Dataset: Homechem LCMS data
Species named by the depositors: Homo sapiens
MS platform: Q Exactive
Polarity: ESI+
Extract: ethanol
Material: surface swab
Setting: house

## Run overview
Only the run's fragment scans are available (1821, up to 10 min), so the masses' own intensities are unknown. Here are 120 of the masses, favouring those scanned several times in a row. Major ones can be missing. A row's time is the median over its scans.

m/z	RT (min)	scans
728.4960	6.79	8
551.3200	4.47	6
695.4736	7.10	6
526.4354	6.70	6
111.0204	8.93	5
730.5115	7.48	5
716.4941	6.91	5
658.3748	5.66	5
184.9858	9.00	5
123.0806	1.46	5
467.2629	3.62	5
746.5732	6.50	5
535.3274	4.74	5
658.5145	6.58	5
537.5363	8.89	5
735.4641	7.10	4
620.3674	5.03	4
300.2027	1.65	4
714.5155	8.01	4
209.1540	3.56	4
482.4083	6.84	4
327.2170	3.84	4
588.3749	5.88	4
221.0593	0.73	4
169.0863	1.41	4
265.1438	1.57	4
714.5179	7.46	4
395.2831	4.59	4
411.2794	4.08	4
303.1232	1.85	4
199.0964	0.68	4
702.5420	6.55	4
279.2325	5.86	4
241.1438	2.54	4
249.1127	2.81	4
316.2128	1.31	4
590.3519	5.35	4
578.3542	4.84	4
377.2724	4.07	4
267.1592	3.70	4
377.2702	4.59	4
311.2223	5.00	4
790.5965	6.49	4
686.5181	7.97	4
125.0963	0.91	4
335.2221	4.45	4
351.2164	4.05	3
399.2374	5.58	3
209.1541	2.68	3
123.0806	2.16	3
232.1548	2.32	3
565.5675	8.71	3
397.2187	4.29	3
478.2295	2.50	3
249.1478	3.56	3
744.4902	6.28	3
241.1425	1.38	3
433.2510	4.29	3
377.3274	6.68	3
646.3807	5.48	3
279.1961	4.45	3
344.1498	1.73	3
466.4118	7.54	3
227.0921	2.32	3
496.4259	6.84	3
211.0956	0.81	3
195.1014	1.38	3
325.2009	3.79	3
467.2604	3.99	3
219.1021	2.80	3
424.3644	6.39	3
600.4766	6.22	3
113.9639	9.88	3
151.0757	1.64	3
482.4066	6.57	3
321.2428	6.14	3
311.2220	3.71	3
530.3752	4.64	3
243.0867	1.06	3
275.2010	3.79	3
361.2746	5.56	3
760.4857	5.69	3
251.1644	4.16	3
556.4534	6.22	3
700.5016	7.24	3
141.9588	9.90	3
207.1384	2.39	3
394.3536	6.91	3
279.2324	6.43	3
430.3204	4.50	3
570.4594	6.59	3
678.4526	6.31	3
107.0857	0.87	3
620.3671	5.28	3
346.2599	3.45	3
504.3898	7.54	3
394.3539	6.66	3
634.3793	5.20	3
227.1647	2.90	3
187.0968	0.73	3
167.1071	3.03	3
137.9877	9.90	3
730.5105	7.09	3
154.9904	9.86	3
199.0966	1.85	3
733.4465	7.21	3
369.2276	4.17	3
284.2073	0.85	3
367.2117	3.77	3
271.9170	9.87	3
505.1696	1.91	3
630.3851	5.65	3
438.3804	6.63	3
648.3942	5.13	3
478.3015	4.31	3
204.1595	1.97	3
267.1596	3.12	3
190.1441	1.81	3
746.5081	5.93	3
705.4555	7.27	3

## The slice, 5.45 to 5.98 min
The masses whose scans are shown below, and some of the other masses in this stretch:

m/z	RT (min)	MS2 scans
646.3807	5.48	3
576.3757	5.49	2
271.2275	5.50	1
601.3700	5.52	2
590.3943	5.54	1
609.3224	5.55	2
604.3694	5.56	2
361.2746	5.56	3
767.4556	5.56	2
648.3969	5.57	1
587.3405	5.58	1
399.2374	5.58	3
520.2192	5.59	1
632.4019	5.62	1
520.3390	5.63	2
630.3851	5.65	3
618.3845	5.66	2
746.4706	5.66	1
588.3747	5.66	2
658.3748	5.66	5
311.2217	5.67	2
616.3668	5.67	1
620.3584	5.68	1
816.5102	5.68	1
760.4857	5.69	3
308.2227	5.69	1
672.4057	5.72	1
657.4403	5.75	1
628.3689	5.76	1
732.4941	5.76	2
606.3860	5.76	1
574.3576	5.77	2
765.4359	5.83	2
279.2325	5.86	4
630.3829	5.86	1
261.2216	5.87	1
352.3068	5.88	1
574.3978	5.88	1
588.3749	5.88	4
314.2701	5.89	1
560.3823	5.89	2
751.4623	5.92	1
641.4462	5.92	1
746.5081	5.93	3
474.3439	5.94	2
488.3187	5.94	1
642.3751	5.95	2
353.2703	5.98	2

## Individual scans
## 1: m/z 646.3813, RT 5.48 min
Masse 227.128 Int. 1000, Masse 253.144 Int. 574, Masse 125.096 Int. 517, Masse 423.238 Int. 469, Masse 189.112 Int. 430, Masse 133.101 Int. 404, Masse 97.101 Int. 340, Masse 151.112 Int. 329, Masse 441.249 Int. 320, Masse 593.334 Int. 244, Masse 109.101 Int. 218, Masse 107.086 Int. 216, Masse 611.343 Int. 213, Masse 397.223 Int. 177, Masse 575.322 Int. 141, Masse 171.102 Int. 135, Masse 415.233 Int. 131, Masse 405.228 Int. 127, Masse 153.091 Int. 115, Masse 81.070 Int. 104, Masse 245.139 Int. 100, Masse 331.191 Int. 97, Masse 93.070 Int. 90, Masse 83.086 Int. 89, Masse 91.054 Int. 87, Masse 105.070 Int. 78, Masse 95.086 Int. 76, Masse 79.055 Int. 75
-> Ion formula probably C32H56NO12+. Another ion of the same compound would help confirm this.
Annotated peaks: 79.055: C6H7+; 81.070: C6H9+; 83.086: C6H11+; 91.054: C7H7+; 93.070: C7H9+; 95.086: C7H11+; 97.101: C7H13+; 105.070: C8H9+; 107.086: C8H11+; 109.101: C8H13+; 151.112: C10H15O+; 153.091: C9H13O2+; 171.102: C9H15O3+; 189.112: C9H17O4+; 227.128: C12H19O4+; 245.139: C12H21O5+; 253.144: C14H21O4+; 331.191: C20H27O4+; 397.223: C21H33O7+; 415.233: C21H35O8+; 423.238: C23H35O7+; 441.249: C23H37O8+; 575.322: C32H47O9+; 593.334: C32H49O10+ (2 H2O + NH3 lost); 611.343: C32H51O11+ (H2O + NH3 lost)

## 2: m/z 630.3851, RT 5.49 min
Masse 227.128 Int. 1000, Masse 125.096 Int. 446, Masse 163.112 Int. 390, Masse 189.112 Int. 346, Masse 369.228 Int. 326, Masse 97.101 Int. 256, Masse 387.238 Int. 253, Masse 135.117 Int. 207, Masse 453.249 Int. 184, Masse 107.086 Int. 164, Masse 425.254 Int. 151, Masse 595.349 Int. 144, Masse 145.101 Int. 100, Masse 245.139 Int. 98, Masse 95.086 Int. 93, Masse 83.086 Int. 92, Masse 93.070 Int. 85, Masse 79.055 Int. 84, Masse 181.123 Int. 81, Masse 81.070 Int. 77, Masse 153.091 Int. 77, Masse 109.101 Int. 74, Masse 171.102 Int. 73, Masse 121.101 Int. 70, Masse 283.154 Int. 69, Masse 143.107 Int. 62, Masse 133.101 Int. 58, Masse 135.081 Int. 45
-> Ion C32H56NO11+, likely [M+NH4]+ of C32H52O11; structure open.
Annotated peaks: 79.055: C6H7+; 81.070: C6H9+; 83.086: C6H11+; 93.070: C7H9+; 95.086: C7H11+; 97.101: C7H13+; 107.086: C8H11+; 109.101: C8H13+; 135.117: C10H15+; 143.107: C8H15O2+; 145.101: C11H13+; 153.091: C9H13O2+; 163.112: C11H15O+; 171.102: C9H15O3+; 181.123: C11H17O2+; 189.112: C9H17O4+; 227.128: C12H19O4+; 245.139: C12H21O5+; 283.154: C15H23O5+; 369.228: C20H33O6+; 387.238: C20H35O7+; 425.254: C23H37O7+; 453.249: C24H37O8+; 595.349: C32H51O10+ (H2O + NH3 lost)

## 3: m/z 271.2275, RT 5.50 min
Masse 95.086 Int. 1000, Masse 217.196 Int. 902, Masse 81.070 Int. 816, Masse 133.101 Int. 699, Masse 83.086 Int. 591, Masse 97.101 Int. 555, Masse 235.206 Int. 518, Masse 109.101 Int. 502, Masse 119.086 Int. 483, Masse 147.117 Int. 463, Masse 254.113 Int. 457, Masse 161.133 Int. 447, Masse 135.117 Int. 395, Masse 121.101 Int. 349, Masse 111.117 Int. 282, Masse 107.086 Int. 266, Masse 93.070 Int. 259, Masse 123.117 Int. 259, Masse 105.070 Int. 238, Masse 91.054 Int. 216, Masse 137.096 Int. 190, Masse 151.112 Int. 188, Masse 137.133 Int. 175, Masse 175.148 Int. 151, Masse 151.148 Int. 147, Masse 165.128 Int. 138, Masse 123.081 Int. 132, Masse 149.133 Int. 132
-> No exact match. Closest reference: 12-Hydroxy lauric acid, O=C(O)CCCCCCCCCCCO ([M+H]+ 217.1798), shifted by +54.0470 (+C4H6). So [M+H]+ of C16H30O3. The scaffold is a hypothesis.
Annotated peaks: 81.070: C6H9+; 83.086: C6H11+; 93.070: C7H9+; 95.086: C7H11+; 97.101: C7H13+; 107.086: C8H11+; 109.101: C8H13+; 111.117: C8H15+; 123.117: C9H15+; 135.117: C10H15+; 137.096: C9H13O+; 137.133: C10H17+; 147.117: C11H15+; 149.133: C11H17+; 151.148: C11H19+; 175.148: C13H19+; 217.196: C16H25+ (3 H2O lost); 235.206: C16H27O+ (2 H2O lost)

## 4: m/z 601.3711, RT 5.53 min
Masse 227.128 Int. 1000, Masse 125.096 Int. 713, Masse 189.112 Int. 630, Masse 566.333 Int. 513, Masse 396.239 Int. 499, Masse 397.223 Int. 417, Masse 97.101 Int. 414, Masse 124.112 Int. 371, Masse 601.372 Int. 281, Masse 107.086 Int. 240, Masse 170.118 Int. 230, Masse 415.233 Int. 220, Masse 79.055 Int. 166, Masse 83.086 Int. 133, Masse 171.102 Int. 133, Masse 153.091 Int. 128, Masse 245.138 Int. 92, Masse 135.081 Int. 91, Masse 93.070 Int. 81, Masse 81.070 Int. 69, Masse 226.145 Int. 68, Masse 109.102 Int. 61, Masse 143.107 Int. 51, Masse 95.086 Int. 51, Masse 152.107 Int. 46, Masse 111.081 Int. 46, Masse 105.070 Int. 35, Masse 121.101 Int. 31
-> Ion formula probably C30H53N2O10+.
Annotated peaks: 79.055: C6H7+; 81.070: C6H9+; 83.086: C6H11+; 93.070: C7H9+; 95.086: C7H11+; 97.101: C7H13+; 107.086: C8H11+; 109.102: C8H13+; 111.081: C7H11O+; 124.112: C8H14N+; 143.107: C8H15O2+; 152.107: C9H14NO+; 153.091: C9H13O2+; 170.118: C9H16NO2+; 171.102: C9H15O3+; 189.112: C9H17O4+; 226.145: C12H20NO3+; 227.128: C12H19O4+; 245.138: C12H21O5+; 396.239: C21H34NO6+; 397.223: C21H33O7+; 415.233: C21H35O8+; 566.333: C30H48NO9+ (H2O + NH3 lost); 601.372: precursor

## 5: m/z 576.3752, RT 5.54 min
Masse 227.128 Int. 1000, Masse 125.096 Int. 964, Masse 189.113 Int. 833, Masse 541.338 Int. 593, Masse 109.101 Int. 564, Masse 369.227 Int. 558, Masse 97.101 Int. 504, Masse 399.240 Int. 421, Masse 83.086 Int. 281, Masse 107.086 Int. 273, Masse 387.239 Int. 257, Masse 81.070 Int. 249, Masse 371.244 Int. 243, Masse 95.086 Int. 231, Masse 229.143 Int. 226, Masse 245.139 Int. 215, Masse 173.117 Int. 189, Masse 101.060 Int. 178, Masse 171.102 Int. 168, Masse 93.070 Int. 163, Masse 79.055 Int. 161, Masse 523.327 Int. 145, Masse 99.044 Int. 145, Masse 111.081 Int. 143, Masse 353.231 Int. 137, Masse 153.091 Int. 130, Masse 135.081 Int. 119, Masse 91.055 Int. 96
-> Ion formula probably C29H54NO10+.
Annotated peaks: 79.055: C6H7+; 81.070: C6H9+; 83.086: C6H11+; 91.055: C7H7+; 93.070: C7H9+; 95.086: C7H11+; 97.101: C7H13+; 99.044: C5H7O2+; 101.060: C5H9O2+; 107.086: C8H11+; 109.101: C8H13+; 111.081: C7H11O+; 153.091: C9H13O2+; 171.102: C9H15O3+; 173.117: C9H17O3+; 189.113: C9H17O4+; 227.128: C12H19O4+; 229.143: C12H21O4+; 245.139: C12H21O5+; 353.231: C20H33O5+; 369.227: C20H33O6+; 371.244: C20H35O6+; 387.239: C20H35O7+; 399.240: C21H35O7+; 523.327: C29H47O8+ (2 H2O + NH3 lost); 541.338: C29H49O9+ (H2O + NH3 lost)

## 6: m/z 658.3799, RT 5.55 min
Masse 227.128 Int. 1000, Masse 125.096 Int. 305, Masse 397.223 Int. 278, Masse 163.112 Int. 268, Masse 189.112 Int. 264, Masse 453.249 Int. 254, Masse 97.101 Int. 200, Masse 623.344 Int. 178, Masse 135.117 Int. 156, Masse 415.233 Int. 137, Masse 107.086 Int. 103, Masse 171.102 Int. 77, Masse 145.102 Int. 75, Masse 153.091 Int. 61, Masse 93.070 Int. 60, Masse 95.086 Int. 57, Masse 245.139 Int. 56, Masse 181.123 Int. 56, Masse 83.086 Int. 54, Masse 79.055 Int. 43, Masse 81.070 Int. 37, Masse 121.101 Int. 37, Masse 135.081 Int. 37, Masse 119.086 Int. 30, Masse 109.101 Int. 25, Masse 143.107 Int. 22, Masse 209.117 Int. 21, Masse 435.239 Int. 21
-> Ion C33H56NO12+, likely [M+NH4]+ of C33H52O12; structure open. A better scan would help confirm this.
Annotated peaks: 79.055: C6H7+; 83.086: C6H11+; 93.070: C7H9+; 95.086: C7H11+; 97.101: C7H13+; 107.086: C8H11+; 135.117: C10H15+; 145.102: C11H13+; 153.091: C9H13O2+; 163.112: C11H15O+; 171.102: C9H15O3+; 181.123: C11H17O2+; 189.112: C9H17O4+; 227.128: C12H19O4+; 245.139: C12H21O5+; 397.223: C21H33O7+; 415.233: C21H35O8+; 453.249: C24H37O8+; 623.344: C33H51O11+ (H2O + NH3 lost)

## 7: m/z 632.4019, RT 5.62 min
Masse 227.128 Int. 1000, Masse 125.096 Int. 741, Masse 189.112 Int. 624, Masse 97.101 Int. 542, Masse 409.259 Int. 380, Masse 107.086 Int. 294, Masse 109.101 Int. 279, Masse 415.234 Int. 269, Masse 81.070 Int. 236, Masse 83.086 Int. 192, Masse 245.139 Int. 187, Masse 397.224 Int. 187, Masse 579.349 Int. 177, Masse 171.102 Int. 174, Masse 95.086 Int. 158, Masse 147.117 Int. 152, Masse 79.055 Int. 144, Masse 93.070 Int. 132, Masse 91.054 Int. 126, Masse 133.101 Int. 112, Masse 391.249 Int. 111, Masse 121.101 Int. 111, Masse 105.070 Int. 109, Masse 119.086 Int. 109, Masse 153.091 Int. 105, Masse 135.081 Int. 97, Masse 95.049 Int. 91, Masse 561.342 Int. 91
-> Ion C32H58NO11+, likely [M+NH4]+ of C32H54O11; structure open.
Annotated peaks: 79.055: C6H7+; 81.070: C6H9+; 83.086: C6H11+; 91.054: C7H7+; 93.070: C7H9+; 95.049: C6H7O+; 95.086: C7H11+; 97.101: C7H13+; 105.070: C8H9+; 107.086: C8H11+; 109.101: C8H13+; 119.086: C9H11+; 147.117: C11H15+; 153.091: C9H13O2+; 171.102: C9H15O3+; 189.112: C9H17O4+; 227.128: C12H19O4+; 245.139: C12H21O5+; 397.224: C21H33O7+; 409.259: C23H37O6+; 415.234: C21H35O8+; 561.342: C32H49O8+

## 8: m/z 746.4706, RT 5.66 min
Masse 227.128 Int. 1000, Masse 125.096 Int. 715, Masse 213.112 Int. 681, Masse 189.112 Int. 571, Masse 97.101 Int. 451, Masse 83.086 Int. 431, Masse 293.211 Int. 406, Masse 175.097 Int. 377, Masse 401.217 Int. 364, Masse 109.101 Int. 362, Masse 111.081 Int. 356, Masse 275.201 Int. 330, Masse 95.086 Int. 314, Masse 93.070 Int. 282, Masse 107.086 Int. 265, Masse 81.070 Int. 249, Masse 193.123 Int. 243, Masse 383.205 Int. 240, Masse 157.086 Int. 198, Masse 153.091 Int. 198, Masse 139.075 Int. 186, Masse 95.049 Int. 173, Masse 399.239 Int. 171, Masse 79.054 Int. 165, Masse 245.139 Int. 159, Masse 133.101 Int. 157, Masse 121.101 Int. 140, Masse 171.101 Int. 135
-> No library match. Tentative formulas, best first: C38H68NO13+ 0.53. Assuming C38H68NO13+: peaks explained: 401.217 C20H33O8+, 399.239 C21H35O7+, 293.211 C18H29O3+, 275.201 C18H27O2+, 245.139 C12H21O5+, 227.128 C12H19O4+, 213.112 C11H17O4+, 193.123 C12H17O2+, 189.112 C9H17O4+, 175.097 C8H15O4+, 171.101 C9H15O3+, 157.086 C8H13O3+, 153.091 C9H13O2+, 139.075 C8H11O2+, 111.081 C7H11O+, 109.101 C8H13+, 107.086 C8H11+, 97.101 C7H13+, 95.086 C7H11+, 95.049 C6H7O+, 93.070 C7H9+, 83.086 C6H11+, 81.070 C6H9+, 79.054 C6H7+.

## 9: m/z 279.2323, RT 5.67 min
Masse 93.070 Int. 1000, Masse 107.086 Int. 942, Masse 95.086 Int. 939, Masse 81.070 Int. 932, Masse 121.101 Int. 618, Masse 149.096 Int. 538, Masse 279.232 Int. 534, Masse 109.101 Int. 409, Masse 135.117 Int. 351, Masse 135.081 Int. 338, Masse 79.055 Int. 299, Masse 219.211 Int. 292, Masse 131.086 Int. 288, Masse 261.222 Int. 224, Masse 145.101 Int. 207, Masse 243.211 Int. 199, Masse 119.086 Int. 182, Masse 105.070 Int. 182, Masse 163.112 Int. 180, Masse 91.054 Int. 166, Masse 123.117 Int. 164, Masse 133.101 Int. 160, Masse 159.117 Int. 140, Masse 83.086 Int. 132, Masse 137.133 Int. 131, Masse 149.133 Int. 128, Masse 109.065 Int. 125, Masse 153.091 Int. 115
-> Ion formula C18H31O2+; adduct and structure open.
Annotated peaks: 79.055: C6H7+; 81.070: C6H9+; 83.086: C6H11+; 91.054: C7H7+; 93.070: C7H9+; 95.086: C7H11+; 105.070: C8H9+; 107.086: C8H11+; 109.065: C7H9O+; 109.101: C8H13+; 119.086: C9H11+; 123.117: C9H15+; 131.086: C10H11+; 135.117: C10H15+; 137.133: C10H17+; 145.101: C11H13+; 149.096: C10H13O+; 149.133: C11H17+; 153.091: C9H13O2+; 163.112: C11H15O+; 219.211: C16H27+ (C2H4O2 lost); 243.211: C18H27+ (2 H2O lost); 261.222: C18H29O+ (H2O lost); 279.232: precursor

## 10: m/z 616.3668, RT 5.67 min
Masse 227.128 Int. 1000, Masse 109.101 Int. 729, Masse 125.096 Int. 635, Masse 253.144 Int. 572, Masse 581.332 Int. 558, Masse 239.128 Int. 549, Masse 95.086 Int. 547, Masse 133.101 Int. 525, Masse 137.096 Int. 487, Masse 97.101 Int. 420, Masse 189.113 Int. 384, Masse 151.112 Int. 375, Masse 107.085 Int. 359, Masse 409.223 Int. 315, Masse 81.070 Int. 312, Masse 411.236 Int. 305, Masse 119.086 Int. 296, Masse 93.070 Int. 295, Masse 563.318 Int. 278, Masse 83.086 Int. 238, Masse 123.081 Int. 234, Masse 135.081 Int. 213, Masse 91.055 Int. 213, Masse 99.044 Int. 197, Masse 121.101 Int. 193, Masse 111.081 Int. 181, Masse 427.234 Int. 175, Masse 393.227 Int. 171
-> Ion formula probably C31H54NO11+.
Annotated peaks: 81.070: C6H9+; 83.086: C6H11+; 91.055: C7H7+; 93.070: C7H9+; 95.086: C7H11+; 97.101: C7H13+; 99.044: C5H7O2+; 107.085: C8H11+; 109.101: C8H13+; 111.081: C7H11O+; 119.086: C9H11+; 137.096: C9H13O+; 151.112: C10H15O+; 189.113: C9H17O4+; 227.128: C12H19O4+; 239.128: C13H19O4+; 253.144: C14H21O4+; 393.227: C22H33O6+; 409.223: C22H33O7+; 427.234: C22H35O8+; 581.332: C31H49O10+ (H2O + NH3 lost)

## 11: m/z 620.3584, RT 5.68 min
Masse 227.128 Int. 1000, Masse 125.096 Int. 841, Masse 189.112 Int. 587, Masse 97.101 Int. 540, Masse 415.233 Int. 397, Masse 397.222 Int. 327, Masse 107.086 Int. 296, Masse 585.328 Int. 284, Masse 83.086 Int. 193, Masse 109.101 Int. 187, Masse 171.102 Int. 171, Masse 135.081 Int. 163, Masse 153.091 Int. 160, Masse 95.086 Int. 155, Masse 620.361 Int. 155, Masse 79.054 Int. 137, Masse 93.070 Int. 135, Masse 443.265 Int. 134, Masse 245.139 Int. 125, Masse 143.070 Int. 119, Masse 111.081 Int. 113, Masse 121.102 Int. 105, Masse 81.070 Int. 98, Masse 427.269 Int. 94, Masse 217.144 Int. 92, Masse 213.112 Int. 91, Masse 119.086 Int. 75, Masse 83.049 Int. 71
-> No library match. Formula: undetermined. Fragments with one fitting formula: 171.102 C9H15O3+, 143.070 C7H11O3+, 119.086 C9H11+, 111.081 C7H11O+, 109.101 C8H13+, 107.086 C8H11+, 97.101 C7H13+, 95.086 C7H11+, 93.070 C7H9+, 83.086 C6H11+, 83.049 C5H7O+, 81.070 C6H9+, 79.054 C6H7+.

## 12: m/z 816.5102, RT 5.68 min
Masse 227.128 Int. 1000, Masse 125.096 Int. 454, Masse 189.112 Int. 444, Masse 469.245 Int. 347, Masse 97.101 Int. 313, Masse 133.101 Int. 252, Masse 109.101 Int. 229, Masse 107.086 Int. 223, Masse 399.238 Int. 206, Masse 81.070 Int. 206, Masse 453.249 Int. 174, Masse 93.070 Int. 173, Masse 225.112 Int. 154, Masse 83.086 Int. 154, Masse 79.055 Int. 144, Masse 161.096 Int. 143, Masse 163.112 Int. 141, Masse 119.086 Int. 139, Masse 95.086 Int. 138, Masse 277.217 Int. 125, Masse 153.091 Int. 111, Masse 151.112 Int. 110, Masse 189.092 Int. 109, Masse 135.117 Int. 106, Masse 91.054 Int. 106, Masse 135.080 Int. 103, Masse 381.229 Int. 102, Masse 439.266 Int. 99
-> Ion formula probably C42H74NO14+.
Annotated peaks: 79.055: C6H7+; 81.070: C6H9+; 83.086: C6H11+; 91.054: C7H7+; 93.070: C7H9+; 95.086: C7H11+; 97.101: C7H13+; 107.086: C8H11+; 109.101: C8H13+; 119.086: C9H11+; 135.117: C10H15+; 151.112: C10H15O+; 153.091: C9H13O2+; 161.096: C11H13O+; 163.112: C11H15O+; 189.092: C12H13O2+; 189.112: C9H17O4+; 225.112: C12H17O4+; 227.128: C12H19O4+; 277.217: C18H29O2+; 381.229: C21H33O6+; 399.238: C21H35O7+; 453.249: C24H37O8+; 469.245: C24H37O9+

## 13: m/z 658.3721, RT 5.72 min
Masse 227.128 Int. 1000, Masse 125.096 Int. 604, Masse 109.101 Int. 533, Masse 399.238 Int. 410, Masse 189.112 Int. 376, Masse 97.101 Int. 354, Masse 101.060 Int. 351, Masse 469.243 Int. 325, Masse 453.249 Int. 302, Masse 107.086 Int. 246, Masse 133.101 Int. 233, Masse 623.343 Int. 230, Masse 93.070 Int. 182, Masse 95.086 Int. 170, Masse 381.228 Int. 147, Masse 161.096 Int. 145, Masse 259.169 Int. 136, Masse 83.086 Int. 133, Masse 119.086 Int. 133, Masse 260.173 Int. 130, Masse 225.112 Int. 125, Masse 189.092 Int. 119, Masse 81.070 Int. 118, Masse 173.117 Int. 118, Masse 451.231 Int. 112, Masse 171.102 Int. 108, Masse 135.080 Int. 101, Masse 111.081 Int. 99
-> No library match. Formula: undetermined. Fragments with one fitting formula: 173.117 C9H17O3+, 171.102 C9H15O3+, 119.086 C9H11+, 111.081 C7H11O+, 109.101 C8H13+, 107.086 C8H11+, 101.060 C5H9O2+, 97.101 C7H13+, 95.086 C7H11+, 93.070 C7H9+, 83.086 C6H11+, 81.070 C6H9+.

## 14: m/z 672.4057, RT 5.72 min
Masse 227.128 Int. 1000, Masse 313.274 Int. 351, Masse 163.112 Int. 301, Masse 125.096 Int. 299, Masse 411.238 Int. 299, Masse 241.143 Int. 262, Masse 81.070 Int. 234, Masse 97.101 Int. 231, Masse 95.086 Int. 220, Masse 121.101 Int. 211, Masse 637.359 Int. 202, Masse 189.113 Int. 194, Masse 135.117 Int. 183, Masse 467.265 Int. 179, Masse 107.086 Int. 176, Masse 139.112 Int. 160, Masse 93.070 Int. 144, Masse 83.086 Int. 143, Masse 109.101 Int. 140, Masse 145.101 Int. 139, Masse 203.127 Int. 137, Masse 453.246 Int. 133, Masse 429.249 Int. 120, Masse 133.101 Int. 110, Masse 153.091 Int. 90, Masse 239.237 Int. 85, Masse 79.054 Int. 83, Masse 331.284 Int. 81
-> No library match. Formula: undetermined. Fragments with one fitting formula: 163.112 C11H15O+, 145.101 C11H13+, 135.117 C10H15+, 109.101 C8H13+, 107.086 C8H11+, 97.101 C7H13+, 95.086 C7H11+, 93.070 C7H9+, 83.086 C6H11+, 81.070 C6H9+, 79.054 C6H7+.

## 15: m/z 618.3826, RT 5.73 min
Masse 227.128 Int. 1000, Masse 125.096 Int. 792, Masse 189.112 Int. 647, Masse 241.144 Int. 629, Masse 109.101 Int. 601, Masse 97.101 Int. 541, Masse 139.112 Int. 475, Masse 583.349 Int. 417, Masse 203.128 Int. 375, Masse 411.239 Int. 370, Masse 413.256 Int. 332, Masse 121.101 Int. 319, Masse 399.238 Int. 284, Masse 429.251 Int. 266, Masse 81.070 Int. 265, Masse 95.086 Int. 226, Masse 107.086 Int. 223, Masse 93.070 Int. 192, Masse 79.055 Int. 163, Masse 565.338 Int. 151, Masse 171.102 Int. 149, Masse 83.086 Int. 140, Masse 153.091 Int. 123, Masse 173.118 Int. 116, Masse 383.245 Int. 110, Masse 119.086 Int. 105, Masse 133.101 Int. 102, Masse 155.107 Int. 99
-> Ion formula probably C31H56NO11+.
Annotated peaks: 79.055: C6H7+; 81.070: C6H9+; 83.086: C6H11+; 93.070: C7H9+; 95.086: C7H11+; 97.101: C7H13+; 107.086: C8H11+; 109.101: C8H13+; 119.086: C9H11+; 139.112: C9H15O+; 153.091: C9H13O2+; 155.107: C9H15O2+; 171.102: C9H15O3+; 173.118: C9H17O3+; 189.112: C9H17O4+; 203.128: C10H19O4+; 227.128: C12H19O4+; 241.144: C13H21O4+; 383.245: C21H35O6+; 399.238: C21H35O7+; 411.239: C22H35O7+; 413.256: C22H37O7+; 429.251: C22H37O8+; 565.338: C31H49O9+ (2 H2O + NH3 lost); 583.349: C31H51O10+ (H2O + NH3 lost)

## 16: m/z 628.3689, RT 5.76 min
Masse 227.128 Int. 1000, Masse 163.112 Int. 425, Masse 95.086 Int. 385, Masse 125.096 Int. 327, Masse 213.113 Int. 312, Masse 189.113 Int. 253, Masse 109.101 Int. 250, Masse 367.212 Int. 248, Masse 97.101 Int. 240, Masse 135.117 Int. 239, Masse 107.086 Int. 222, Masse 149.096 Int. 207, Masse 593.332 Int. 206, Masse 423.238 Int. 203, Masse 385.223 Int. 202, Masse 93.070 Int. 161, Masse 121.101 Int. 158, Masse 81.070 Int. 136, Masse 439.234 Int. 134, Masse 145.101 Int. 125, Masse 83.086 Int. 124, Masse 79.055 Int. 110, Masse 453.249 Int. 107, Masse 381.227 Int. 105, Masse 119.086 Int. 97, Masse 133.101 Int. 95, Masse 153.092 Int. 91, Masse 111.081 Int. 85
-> Ion formula C30H55NNaO11+; adduct and structure open. Another ion of the same compound would help confirm this.
Annotated peaks: 79.055: C6H7+; 81.070: C6H9+; 83.086: C6H11+; 93.070: C7H9+; 95.086: C7H11+; 97.101: C7H13+; 107.086: C8H11+; 109.101: C8H13+; 111.081: C7H11O+; 119.086: C9H11+; 135.117: C10H15+; 145.101: C11H13+; 149.096: C10H13O+; 153.092: C9H13O2+; 163.112: C11H15O+; 189.113: C9H17O4+; 213.113: C11H17O4+; 227.128: C12H19O4+; 367.212: C20H31O6+; 381.227: C21H33O6+; 385.223: C20H33O7+; 423.238: C21H36NaO7+

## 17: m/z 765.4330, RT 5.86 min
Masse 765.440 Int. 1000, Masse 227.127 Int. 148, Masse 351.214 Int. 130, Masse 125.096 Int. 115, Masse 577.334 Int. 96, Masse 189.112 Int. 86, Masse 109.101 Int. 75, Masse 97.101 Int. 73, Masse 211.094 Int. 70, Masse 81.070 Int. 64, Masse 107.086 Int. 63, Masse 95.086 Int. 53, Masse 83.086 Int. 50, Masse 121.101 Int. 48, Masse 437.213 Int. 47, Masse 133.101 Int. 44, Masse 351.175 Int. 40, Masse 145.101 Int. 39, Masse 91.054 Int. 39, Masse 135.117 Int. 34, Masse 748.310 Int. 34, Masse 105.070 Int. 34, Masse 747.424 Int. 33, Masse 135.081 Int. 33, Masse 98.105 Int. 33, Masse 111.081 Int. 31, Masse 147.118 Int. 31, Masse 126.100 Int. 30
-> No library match. Formula: undetermined. Losses from the precursor: H2O to 747.424. Fragments with one fitting formula: 147.118 C11H15+, 145.101 C11H13+, 135.117 C10H15+, 111.081 C7H11O+, 109.101 C8H13+, 107.086 C8H11+, 105.070 C8H9+, 97.101 C7H13+, 95.086 C7H11+, 91.054 C7H7+, 83.086 C6H11+, 81.070 C6H9+. Possible markers: 91.054 (benzyl or tropylium).

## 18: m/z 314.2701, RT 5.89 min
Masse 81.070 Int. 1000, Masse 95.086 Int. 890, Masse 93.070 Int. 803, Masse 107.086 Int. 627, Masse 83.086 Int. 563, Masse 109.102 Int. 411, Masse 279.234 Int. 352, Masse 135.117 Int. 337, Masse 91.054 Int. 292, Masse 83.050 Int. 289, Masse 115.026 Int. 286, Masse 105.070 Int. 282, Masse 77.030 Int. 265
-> Tentatively the lipid FA 18:2;O (C18H32O3, [M+NH4]+).
Annotated peaks: 81.070: C6H9+; 83.050: C5H7O+; 83.086: C6H11+; 91.054: C7H7+; 93.070: C7H9+; 95.086: C7H11+; 105.070: C8H9+; 107.086: C8H11+; 109.102: C8H13+; 135.117: C10H15+

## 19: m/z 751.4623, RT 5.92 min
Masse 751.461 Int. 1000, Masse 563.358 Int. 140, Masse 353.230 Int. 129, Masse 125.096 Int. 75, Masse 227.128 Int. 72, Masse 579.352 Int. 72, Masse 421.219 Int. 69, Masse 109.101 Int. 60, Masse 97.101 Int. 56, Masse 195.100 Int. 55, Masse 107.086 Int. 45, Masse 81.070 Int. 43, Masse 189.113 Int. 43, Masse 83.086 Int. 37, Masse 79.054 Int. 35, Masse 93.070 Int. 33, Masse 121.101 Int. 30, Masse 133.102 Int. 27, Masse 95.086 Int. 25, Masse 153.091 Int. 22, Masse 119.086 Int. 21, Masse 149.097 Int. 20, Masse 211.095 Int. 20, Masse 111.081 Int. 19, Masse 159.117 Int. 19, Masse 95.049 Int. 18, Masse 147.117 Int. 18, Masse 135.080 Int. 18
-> Ion C39H68NaO12+, likely [M+Na]+ of C39H68O12; structure open. Another ion of the same compound would help confirm this.
Annotated peaks: 79.054: C6H7+; 81.070: C6H9+; 83.086: C6H11+; 93.070: C7H9+; 95.049: C6H7O+; 95.086: C7H11+; 97.101: C7H13+; 107.086: C8H11+; 109.101: C8H13+; 111.081: C7H11O+; 119.086: C9H11+; 147.117: C11H15+; 149.097: C10H13O+; 153.091: C9H13O2+; 159.117: C12H15+; 189.113: C9H17O4+; 195.100: C9H16NaO3+; 211.095: C9H16NaO4+; 227.128: C12H19O4+; 353.230: C18H34NaO5+; 421.219: C21H34NaO7+; 751.461: precursor

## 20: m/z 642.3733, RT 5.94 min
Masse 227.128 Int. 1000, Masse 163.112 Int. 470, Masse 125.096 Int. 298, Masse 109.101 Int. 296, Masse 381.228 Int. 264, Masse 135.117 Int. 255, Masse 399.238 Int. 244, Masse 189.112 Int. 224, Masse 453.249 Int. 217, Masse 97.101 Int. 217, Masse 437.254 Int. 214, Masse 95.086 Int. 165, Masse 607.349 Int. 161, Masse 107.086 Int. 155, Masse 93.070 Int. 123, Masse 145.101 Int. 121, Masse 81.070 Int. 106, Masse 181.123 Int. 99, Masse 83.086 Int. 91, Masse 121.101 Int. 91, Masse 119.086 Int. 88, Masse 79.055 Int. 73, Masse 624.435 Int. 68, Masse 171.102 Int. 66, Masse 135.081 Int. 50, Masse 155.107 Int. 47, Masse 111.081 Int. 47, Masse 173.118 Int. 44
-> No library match. Formula: undetermined. Fragments with one fitting formula: 171.102 C9H15O3+, 163.112 C11H15O+, 145.101 C11H13+, 135.117 C10H15+, 119.086 C9H11+, 109.101 C8H13+, 107.086 C8H11+, 97.101 C7H13+, 95.086 C7H11+, 93.070 C7H9+, 83.086 C6H11+, 81.070 C6H9+, 79.055 C6H7+.

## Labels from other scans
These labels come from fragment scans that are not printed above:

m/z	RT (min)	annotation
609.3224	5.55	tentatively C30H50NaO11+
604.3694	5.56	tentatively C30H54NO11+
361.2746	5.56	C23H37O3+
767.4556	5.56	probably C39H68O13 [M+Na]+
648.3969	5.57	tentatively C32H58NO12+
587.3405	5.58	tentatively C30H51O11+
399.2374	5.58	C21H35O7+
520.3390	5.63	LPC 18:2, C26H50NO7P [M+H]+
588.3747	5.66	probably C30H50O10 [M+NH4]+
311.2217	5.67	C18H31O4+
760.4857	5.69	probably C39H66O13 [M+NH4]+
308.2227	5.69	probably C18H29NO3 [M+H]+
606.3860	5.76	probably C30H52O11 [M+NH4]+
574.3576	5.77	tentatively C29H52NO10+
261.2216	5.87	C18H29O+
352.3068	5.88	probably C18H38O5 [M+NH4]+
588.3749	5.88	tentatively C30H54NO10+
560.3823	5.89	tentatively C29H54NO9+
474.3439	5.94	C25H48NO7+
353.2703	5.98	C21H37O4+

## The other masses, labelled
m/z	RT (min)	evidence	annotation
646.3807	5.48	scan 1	tentatively C32H56NO12+
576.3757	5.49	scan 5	tentatively C29H54NO10+
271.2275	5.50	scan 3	probably C16H30O3 [M+H]+
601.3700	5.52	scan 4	tentatively C30H53N2O10+
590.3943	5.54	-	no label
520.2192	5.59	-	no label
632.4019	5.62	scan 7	probably C32H54O11 [M+NH4]+
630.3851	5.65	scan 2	probably C32H52O11 [M+NH4]+
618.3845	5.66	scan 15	tentatively C31H56NO11+
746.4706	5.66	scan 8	no label
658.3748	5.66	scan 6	probably C33H52O12 [M+NH4]+
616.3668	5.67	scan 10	tentatively C31H54NO11+
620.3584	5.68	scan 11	no label
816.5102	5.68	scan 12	tentatively C42H74NO14+
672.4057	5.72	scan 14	no label
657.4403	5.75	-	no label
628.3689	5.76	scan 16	probably C30H55NNaO11+
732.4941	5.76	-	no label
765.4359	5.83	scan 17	no label
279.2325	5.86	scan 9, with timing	probably [M+H-H2O]+ of the molecule that gives 314.2701 (tentatively FA 18:2;O)
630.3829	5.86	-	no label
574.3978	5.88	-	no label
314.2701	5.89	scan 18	tentatively FA 18:2;O, C18H32O3 [M+NH4]+
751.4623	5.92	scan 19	probably C39H68O12 [M+Na]+
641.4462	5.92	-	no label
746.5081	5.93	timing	probably [M+NH4]+ of the molecule that gives 751.4623 (C39H68O12)
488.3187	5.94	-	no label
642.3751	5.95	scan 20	no label

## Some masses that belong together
- At 5.89 min, 2 masses probably come from one molecule, tentatively FA 18:2;O (C18H32O3): 314.2701 [M+NH4]+ and 279.2325 [M+H-H2O]+.
- At 5.92 min, 2 masses probably come from one molecule, C39H68O12: 751.4623 [M+Na]+ and 746.5081 [M+NH4]+.